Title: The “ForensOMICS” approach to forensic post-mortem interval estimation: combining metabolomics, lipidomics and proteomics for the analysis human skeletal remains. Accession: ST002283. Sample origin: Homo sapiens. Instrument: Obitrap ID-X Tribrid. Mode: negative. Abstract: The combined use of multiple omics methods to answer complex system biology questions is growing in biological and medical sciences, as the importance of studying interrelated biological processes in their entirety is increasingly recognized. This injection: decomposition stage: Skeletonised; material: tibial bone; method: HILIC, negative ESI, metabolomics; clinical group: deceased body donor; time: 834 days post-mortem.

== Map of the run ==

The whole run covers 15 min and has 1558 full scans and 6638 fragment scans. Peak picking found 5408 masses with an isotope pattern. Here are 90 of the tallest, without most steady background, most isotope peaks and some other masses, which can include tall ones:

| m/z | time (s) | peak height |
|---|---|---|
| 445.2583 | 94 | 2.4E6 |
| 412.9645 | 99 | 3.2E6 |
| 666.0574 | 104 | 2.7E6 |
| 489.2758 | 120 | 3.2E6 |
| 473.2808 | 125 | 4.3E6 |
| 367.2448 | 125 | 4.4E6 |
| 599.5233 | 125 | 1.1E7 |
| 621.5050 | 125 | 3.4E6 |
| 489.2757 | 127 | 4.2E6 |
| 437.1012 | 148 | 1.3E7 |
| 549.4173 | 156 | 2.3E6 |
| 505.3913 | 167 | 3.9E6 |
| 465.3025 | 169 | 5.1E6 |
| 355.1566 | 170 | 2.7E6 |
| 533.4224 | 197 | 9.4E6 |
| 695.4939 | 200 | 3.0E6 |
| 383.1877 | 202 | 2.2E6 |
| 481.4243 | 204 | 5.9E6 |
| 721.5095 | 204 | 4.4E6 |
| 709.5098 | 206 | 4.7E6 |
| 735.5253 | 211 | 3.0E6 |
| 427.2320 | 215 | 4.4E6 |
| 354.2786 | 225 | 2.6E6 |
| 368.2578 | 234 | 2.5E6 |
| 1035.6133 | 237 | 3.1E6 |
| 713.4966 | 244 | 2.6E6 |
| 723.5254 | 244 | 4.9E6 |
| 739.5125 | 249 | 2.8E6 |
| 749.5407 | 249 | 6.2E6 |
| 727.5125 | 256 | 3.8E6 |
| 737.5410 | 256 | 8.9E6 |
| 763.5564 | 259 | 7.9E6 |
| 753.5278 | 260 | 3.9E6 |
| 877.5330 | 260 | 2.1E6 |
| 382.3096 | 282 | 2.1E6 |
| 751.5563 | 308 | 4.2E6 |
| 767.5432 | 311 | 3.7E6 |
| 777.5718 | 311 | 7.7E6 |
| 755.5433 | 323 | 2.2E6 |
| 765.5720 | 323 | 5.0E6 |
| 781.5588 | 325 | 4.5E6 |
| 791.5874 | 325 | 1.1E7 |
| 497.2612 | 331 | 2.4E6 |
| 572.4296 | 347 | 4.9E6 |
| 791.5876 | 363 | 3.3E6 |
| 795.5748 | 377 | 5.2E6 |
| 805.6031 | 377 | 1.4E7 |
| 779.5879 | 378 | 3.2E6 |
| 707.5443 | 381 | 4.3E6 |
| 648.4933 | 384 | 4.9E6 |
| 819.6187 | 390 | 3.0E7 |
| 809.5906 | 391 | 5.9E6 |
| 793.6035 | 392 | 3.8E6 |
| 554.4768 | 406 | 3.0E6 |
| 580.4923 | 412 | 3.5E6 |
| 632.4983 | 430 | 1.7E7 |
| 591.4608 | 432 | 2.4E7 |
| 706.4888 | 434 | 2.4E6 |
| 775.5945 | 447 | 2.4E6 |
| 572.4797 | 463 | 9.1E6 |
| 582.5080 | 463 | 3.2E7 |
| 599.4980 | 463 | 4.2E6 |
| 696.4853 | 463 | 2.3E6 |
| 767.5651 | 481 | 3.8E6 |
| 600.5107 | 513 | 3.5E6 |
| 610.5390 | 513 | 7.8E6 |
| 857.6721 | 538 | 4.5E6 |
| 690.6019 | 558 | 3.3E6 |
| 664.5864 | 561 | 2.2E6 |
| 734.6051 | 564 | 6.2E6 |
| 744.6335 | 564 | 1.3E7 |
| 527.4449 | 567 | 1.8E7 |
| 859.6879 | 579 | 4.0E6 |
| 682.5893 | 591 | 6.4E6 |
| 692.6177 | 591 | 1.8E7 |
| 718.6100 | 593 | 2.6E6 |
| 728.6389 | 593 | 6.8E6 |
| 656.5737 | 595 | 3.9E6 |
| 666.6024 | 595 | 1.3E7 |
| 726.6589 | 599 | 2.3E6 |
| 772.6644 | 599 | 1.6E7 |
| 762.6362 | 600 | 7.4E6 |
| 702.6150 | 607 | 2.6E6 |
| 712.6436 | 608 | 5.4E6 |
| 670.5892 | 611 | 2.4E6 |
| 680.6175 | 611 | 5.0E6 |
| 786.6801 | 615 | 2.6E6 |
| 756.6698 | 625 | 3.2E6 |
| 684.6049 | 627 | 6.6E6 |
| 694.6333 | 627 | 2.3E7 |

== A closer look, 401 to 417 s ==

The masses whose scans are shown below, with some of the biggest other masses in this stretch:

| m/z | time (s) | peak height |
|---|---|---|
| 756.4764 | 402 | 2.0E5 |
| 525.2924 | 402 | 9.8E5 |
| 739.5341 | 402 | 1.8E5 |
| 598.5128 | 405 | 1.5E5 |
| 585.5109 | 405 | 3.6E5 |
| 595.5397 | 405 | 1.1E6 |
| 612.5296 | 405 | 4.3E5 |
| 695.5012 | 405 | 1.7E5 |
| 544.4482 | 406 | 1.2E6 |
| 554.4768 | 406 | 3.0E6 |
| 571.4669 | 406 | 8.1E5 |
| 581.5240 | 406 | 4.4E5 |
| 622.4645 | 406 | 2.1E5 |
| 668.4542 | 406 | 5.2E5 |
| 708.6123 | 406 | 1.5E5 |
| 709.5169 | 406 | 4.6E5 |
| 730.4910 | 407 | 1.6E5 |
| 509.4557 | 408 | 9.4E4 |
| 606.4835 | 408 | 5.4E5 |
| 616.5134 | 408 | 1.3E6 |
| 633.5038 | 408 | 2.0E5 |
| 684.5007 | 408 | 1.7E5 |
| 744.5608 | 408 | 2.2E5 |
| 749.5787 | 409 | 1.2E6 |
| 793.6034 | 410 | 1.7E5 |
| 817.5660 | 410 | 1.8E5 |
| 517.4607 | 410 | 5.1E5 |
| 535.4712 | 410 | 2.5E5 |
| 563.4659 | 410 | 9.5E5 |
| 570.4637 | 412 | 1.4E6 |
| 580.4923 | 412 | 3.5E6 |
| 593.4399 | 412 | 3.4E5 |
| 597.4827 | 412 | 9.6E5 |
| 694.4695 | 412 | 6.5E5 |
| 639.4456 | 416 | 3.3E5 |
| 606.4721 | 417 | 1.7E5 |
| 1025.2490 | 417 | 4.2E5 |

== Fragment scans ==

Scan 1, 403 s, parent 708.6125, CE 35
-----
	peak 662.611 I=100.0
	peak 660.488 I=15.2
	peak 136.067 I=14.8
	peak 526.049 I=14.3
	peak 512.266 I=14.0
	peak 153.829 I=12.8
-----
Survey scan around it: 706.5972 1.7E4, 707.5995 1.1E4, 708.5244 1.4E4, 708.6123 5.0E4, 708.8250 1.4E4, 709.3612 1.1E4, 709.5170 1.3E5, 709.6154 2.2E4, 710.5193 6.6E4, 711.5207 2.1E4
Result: Tentatively the lipid Cer 42:2;O3 (C42H81NO4, [M+HCOO]-). Confidence 0.56.
Annotated peaks: 662.611 C42H80NO4- (CH2O2 lost)

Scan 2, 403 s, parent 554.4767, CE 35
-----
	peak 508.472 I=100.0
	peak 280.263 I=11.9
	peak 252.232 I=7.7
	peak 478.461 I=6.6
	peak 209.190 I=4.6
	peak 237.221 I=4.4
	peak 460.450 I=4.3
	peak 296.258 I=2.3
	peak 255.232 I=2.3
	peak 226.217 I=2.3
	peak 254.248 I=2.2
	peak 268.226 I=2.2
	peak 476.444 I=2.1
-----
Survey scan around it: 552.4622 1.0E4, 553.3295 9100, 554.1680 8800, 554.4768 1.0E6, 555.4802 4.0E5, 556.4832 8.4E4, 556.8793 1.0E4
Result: Ion formula C33H64NO5-; adduct and structure open. Confidence 1.00. Likely class: Sphingolipids.
Annotated peaks: 508.472 C32H62NO3- (CH2O2 lost) | 478.461 C31H60NO2- (C2H4O3 lost) | 460.450 C31H58NO- (C2H6O4 lost) | 280.263 C18H34NO- | 252.232 C16H30NO- | 237.221 C16H29O- | 209.190 C14H25O-

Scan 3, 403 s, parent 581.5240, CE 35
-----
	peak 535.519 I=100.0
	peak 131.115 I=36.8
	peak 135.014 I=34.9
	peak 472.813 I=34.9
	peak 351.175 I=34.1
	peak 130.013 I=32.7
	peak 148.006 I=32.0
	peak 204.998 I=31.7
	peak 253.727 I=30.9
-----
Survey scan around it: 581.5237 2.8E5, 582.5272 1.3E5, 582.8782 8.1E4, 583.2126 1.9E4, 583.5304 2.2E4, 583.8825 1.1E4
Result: Best ion formula, uncertain: C35H69N2O4-. Much of the strong signal is not assigned to this ion.

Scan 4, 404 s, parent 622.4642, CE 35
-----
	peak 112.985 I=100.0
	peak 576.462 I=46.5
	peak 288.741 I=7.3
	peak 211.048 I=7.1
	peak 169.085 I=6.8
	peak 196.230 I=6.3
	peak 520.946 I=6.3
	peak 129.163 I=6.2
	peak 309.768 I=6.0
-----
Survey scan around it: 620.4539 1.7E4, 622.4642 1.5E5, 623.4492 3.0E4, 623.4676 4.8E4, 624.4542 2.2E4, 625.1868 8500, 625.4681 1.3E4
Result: Comes out with scan 2, and the two masses fit one molecule, C32H63NO3, as [M+HCOO]- there and [M+HCOO+HCOONa]- here. That would make the ion C34H65NNaO7-.
Annotated peaks: 576.462 C33H63NNaO5- (CH2O2 lost) | 169.085 C7H14NaO3- | 129.163 C9H21- | 112.985 C2H2NaO4-

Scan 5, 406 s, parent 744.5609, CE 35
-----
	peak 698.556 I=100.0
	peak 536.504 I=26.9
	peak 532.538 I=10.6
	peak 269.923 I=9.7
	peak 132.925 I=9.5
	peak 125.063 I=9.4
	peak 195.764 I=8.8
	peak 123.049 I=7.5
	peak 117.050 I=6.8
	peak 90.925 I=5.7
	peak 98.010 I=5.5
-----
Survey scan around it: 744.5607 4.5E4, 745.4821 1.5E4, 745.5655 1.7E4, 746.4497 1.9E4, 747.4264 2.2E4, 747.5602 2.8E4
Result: Ion formula C41H78NO10-; adduct and structure open. This scan alone may not settle the call. Confidence 0.97.
Annotated peaks: 698.556 C40H76NO8- (CH2O2 lost) | 536.504 C34H66NO3-

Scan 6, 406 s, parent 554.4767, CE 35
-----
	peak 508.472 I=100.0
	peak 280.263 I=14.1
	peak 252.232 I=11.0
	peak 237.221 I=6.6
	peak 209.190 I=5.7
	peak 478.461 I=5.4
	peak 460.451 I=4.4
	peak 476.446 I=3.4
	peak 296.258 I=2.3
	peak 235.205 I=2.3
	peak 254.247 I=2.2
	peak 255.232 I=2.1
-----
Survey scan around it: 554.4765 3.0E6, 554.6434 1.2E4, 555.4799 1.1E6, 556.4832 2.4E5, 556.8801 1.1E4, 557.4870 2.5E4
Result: Ion formula C33H64NO5-; adduct and structure open. Confidence 1.00.
Annotated peaks: 508.472 C32H62NO3- (CH2O2 lost) | 478.461 C31H60NO2- (C2H4O3 lost) | 460.451 C31H58NO- (C2H6O4 lost) | 280.263 C18H34NO- | 252.232 C16H30NO- | 237.221 C16H29O- | 209.190 C14H25O-

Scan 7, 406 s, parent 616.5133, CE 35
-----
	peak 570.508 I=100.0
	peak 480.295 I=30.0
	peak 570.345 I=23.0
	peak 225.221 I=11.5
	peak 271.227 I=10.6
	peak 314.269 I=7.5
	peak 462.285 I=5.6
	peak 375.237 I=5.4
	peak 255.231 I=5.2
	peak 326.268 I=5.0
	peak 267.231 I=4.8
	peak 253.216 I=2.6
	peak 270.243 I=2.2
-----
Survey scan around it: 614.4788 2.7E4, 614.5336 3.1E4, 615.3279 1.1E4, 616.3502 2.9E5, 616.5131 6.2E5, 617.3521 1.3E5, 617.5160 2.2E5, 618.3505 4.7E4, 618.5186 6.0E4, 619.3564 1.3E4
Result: Ion formula C35H70NO7-; adduct and structure open. Confidence 0.99.
Annotated peaks: 570.508 C34H68NO5- (CH2O2 lost) | 375.237 C19H35O7- | 326.268 C19H36NO3- | 314.269 C18H36NO3- | 271.227 C16H31O3- | 267.231 C17H31O2- | 255.231 C16H31O2- | 225.221 C15H29O-

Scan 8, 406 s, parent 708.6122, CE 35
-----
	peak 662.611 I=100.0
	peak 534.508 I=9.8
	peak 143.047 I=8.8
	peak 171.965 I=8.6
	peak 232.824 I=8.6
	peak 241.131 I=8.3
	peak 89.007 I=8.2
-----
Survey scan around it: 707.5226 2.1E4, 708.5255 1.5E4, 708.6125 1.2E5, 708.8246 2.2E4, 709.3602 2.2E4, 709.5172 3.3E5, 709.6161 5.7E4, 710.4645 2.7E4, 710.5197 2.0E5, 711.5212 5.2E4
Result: Tentatively the lipid Cer 42:2;O3 (C42H81NO4, [M+HCOO]-). Confidence 0.57.
Annotated peaks: 662.611 C42H80NO4- (CH2O2 lost)

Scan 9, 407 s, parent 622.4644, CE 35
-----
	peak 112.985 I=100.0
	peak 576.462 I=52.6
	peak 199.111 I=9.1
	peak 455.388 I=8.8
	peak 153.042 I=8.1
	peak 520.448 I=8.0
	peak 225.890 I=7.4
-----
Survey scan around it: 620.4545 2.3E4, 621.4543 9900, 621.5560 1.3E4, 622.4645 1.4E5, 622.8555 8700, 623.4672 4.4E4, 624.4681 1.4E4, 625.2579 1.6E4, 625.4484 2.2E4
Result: Appears at about the same time as scan 2, and together they fit one molecule, C32H63NO3, as [M+HCOO]- there and [M+HCOO+HCOONa]- here. That would make the ion C34H65NNaO7-.
Annotated peaks: 576.462 C33H63NNaO5- (CH2O2 lost) | 112.985 C2H2NaO4-

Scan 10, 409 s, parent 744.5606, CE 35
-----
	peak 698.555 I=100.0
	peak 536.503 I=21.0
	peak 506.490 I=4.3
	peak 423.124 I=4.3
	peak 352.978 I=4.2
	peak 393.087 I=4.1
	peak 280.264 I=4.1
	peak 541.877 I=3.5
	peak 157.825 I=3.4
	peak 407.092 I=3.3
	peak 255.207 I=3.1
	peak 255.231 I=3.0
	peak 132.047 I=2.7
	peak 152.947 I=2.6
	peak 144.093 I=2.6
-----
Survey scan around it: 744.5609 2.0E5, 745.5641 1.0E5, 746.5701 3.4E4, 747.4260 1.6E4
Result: Ion formula C41H78NO10-; adduct and structure open. Confidence 0.99.
Annotated peaks: 698.555 C40H76NO8- (CH2O2 lost) | 536.503 C34H66NO3- | 506.490 C33H64NO2- | 280.264 C18H34NO-

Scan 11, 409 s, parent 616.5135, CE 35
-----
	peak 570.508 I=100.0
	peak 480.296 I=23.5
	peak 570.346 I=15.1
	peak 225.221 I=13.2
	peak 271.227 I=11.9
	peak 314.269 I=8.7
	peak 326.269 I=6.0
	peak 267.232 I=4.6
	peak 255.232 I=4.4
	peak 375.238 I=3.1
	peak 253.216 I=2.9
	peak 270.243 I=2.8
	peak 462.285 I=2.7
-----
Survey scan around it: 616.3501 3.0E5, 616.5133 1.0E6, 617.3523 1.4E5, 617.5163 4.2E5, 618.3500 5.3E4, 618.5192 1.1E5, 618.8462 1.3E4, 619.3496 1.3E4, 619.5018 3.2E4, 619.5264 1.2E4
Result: Ion formula C35H70NO7-; adduct and structure open. Confidence 0.99.
Annotated peaks: 570.508 C34H68NO5- (CH2O2 lost) | 326.269 C19H36NO3- | 314.269 C18H36NO3- | 271.227 C16H31O3- | 267.232 C17H31O2- | 255.232 C16H31O2- | 225.221 C15H29O-

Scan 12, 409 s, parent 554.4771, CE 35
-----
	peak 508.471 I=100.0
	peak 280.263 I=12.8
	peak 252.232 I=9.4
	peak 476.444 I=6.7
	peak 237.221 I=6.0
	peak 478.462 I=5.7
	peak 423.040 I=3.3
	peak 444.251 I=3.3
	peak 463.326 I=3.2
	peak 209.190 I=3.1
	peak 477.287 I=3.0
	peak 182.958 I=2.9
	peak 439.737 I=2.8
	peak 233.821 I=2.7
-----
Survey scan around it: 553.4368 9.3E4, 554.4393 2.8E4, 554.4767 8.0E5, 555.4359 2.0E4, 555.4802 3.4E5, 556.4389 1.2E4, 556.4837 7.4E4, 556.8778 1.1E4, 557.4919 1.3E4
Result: Ion formula C33H64NO5-; adduct and structure open. Confidence 1.00.
Annotated peaks: 508.471 C32H62NO3- (CH2O2 lost) | 478.462 C31H60NO2- (C2H4O3 lost) | 476.444 C31H58NO2- (C2H6O3 lost) | 280.263 C18H34NO- | 252.232 C16H30NO- | 237.221 C16H29O-

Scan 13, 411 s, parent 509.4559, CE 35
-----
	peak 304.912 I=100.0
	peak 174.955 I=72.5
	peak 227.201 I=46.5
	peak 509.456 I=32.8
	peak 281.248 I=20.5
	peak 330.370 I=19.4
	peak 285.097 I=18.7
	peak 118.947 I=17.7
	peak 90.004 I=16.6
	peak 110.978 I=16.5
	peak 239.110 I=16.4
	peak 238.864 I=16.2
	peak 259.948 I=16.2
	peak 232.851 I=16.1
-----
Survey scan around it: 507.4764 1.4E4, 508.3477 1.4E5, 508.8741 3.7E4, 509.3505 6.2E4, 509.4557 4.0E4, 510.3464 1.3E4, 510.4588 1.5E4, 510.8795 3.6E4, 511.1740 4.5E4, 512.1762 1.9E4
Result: Ion formula C32H61O4-; adduct and structure open. This scan alone may not settle the call. Much of the strong signal is not assigned to this ion. The spectrum may be mixed.

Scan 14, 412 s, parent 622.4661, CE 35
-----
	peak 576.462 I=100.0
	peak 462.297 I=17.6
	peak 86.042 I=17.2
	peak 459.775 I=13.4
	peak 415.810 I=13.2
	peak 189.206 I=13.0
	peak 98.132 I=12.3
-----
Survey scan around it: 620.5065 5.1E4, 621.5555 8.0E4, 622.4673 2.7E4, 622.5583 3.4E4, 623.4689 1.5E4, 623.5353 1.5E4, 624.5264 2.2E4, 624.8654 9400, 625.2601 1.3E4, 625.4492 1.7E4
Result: Appears at about the same time as scan 2, and the two masses fit one molecule, C32H63NO3, as [M+HCOO]- there and [M+HCOO+HCOONa]- here. That would make the ion C34H65NNaO7-.
Annotated peaks: 576.462 C33H63NNaO5- (CH2O2 lost)

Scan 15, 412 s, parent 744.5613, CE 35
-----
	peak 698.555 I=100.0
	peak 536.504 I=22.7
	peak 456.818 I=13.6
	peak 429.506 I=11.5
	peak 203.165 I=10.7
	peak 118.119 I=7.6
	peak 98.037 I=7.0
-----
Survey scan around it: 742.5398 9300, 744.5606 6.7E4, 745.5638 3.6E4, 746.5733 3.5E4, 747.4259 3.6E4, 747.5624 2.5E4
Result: Best ion formula, uncertain: C41H78NO10-. Confidence 0.57.
Annotated peaks: 698.555 C40H76NO8- (CH2O2 lost) | 536.504 C34H66NO3- | 203.165 C11H23O3-

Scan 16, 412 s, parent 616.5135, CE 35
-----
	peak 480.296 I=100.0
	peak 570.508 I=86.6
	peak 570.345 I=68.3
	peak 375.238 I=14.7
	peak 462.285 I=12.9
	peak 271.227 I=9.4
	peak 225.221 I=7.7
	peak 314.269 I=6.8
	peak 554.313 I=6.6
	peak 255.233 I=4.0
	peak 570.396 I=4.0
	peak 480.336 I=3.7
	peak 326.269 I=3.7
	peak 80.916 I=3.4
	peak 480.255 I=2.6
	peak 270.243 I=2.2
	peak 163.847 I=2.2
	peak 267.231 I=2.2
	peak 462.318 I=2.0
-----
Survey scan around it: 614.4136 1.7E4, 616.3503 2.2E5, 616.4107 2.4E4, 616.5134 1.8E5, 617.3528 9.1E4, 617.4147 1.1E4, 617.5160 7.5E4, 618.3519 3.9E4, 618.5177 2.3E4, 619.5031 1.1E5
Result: Ion formula C35H70NO7-; adduct and structure open. Much of the strong signal is not assigned to this ion. The spectrum may be mixed.

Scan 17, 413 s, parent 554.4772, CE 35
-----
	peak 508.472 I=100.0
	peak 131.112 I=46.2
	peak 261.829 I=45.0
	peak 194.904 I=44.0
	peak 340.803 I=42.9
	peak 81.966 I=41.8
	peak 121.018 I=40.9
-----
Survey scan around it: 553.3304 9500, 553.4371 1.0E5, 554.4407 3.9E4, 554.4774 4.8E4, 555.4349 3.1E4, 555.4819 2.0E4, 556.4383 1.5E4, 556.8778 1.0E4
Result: Best ion formula, uncertain: C33H64NO5-. Much of the strong signal is not assigned to this ion.

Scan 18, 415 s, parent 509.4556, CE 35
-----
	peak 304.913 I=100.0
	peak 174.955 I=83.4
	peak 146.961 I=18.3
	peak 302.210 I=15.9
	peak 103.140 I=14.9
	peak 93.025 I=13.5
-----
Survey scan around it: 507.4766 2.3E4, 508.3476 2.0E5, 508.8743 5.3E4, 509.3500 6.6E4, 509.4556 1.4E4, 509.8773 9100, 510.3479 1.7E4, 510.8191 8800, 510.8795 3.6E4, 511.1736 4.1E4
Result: Ion formula C32H61O4-; adduct and structure open. This scan alone may not settle the call. Much of the strong signal is not assigned to this ion. The spectrum may be mixed.

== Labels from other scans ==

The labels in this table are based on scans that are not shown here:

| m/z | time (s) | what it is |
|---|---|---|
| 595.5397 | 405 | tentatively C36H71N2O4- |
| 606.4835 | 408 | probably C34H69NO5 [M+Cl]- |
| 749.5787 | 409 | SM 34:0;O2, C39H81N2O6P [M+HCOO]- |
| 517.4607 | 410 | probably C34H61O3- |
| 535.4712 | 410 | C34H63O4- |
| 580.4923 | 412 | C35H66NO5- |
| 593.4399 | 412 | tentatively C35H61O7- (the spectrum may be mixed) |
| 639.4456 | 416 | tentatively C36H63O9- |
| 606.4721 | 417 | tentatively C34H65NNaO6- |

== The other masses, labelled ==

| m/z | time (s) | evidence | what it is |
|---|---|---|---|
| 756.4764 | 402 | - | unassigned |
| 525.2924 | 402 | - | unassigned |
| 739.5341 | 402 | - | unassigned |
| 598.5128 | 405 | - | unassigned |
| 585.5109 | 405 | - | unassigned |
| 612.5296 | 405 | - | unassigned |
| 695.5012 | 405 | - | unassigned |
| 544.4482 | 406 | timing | probably [M+Cl]- of the molecule that gives 554.4768 (C32H63NO3) |
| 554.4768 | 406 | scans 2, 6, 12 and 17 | C33H64NO5-, which with 544.4482, 571.4669 and 622.4645 fits [M+HCOO]- of C32H63NO3 |
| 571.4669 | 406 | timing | probably [M+NO3]- of the molecule that gives 554.4768 (C32H63NO3) |
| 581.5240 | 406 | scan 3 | tentatively C35H69N2O4- (the spectrum may be mixed) |
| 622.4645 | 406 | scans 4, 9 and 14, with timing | probably [M+HCOO+HCOONa]- of the molecule that gives 554.4768 (C32H63NO3) |
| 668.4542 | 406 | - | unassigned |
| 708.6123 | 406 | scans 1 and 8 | tentatively Cer 42:2;O3, C42H81NO4 [M+HCOO]- |
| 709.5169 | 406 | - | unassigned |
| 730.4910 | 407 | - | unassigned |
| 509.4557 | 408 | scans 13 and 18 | probably C32H61O4- (the spectrum may be mixed) |
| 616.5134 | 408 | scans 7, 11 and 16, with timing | probably [M+HCOO]- of the molecule that gives 606.4835 (C34H69NO5) |
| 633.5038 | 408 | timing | probably [M+NO3]- of the molecule that gives 606.4835 (C34H69NO5) |
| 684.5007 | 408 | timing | probably [M+CF3COO]- of the molecule that gives 606.4835 (C34H69NO5) |
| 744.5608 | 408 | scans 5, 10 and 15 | probably C41H78NO10- |
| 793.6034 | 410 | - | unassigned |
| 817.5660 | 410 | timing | probably [M+HCOO+HCOONa]- of the molecule that gives 749.5787 (SM 34:0;O2) |
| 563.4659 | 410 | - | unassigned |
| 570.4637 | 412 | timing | probably [M+Cl]- of the molecule that gives 580.4923 (C34H65NO3) |
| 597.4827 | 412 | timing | probably [M+NO3]- of the molecule that gives 580.4923 (C34H65NO3) |
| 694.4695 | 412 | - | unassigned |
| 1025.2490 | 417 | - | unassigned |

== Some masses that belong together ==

- At 406 s, 4 masses probably come from one molecule, C32H63NO3: 554.4768 [M+HCOO]-, 544.4482 [M+Cl]-, 571.4669 [M+NO3]- and 622.4645 [M+HCOO+HCOONa]-.
- At 408 s, 4 masses probably come from one molecule, C34H69NO5: 606.4835 [M+Cl]-, 616.5134 [M+HCOO]-, 633.5038 [M+NO3]- and 684.5007 [M+CF3COO]-.
- At 409 s, 2 masses probably come from one molecule, SM 34:0;O2 (C39H81N2O6P): 749.5787 [M+HCOO]- and 817.5660 [M+HCOO+HCOONa]-.
- At 412 s, 3 masses probably come from one molecule, C34H65NO3: 580.4923 [M+HCOO]-, 570.4637 [M+Cl]- and 597.4827 [M+NO3]-.